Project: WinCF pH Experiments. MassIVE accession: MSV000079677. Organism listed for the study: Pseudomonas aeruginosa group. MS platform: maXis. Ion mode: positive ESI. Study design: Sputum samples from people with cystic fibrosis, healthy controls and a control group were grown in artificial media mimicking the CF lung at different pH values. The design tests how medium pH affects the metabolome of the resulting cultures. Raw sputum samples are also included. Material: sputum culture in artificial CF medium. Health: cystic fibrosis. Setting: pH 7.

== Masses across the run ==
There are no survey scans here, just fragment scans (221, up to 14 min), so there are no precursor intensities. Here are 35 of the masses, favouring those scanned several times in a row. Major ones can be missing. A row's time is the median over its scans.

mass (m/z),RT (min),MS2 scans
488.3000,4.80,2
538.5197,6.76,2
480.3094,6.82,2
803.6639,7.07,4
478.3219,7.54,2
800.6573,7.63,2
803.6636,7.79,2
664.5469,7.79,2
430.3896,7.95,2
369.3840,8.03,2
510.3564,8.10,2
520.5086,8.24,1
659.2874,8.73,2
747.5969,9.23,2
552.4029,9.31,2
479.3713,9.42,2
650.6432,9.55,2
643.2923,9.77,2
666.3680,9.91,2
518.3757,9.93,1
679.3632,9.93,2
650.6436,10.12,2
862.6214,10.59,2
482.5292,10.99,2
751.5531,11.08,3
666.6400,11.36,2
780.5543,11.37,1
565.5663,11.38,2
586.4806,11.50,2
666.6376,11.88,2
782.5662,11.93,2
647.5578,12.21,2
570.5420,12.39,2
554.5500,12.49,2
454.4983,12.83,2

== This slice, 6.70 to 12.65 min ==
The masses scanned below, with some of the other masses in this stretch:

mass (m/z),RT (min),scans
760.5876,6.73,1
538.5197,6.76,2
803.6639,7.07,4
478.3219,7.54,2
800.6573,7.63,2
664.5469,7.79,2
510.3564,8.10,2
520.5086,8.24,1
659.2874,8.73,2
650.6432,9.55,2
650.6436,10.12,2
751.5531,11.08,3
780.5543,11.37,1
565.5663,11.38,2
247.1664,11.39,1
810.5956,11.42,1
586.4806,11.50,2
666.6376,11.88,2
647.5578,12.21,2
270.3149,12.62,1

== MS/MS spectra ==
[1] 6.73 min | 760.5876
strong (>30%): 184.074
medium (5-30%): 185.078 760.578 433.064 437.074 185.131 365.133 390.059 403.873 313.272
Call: Probably PC 34:1, C42H82NO8P, as [M+H]+. Confidence 0.74.
Fragment ions: 185.131 C14H17+; 313.272 C19H37O3+; 760.578 precursor

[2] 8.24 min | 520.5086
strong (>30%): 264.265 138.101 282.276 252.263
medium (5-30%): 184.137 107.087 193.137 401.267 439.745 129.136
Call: Best ion formula, uncertain: C34H66NO2+. Much of the strong signal is not assigned to this ion.

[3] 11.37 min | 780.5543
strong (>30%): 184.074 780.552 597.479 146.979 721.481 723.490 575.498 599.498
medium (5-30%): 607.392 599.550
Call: Probably PC 36:5, C44H78NO8P, as [M+H]+. Confidence 0.74.
Fragment ions: 721.481 C41H70O8P+ loss of C3H9N; 780.552 precursor

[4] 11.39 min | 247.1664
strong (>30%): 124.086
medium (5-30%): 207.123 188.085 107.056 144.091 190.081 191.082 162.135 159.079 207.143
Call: Best ion formula, uncertain: C12H19N6+. Much of the strong signal is not assigned to this ion.

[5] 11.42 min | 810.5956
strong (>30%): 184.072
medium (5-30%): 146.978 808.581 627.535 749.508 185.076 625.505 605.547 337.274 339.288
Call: Tentatively the lipid PC 38:4 (C46H84NO8P, [M+H]+). A better scan would help confirm this. Confidence 0.55.
Fragment ions: 337.274 C21H37O3+; 339.288 C21H39O3+; 605.547 C39H73O4+; 627.535 C41H71O4+

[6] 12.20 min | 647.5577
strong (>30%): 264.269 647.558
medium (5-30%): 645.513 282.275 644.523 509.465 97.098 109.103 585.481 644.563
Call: Unassigned.

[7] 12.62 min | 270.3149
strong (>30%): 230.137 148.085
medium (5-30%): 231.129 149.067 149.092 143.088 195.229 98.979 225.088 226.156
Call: Best ion formula, uncertain: C18H40N+. Much of the strong signal is not assigned to this ion.

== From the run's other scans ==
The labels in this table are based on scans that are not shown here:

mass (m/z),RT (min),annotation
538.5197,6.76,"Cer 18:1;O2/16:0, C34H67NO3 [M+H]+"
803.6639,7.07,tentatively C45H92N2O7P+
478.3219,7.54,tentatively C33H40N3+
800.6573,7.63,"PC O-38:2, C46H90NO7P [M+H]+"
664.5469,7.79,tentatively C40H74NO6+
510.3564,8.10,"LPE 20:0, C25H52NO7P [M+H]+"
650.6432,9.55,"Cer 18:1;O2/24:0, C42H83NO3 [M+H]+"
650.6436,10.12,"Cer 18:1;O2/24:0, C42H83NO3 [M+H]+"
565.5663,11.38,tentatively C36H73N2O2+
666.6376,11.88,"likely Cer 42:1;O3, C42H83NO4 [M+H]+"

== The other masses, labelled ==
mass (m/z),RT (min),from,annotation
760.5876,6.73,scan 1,"likely PC 34:1, C42H82NO8P [M+H]+"
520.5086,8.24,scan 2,tentatively C34H66NO2+ (the spectrum may be mixed)
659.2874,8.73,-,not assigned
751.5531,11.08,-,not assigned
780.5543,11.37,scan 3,"likely PC 36:5, C44H78NO8P [M+H]+"
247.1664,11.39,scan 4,tentatively C12H19N6+ (the spectrum may be mixed)
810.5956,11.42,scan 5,"tentatively PC 38:4, C46H84NO8P [M+H]+"
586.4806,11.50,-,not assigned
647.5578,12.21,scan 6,not assigned
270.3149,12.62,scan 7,tentatively C18H40N+ (the spectrum may be mixed)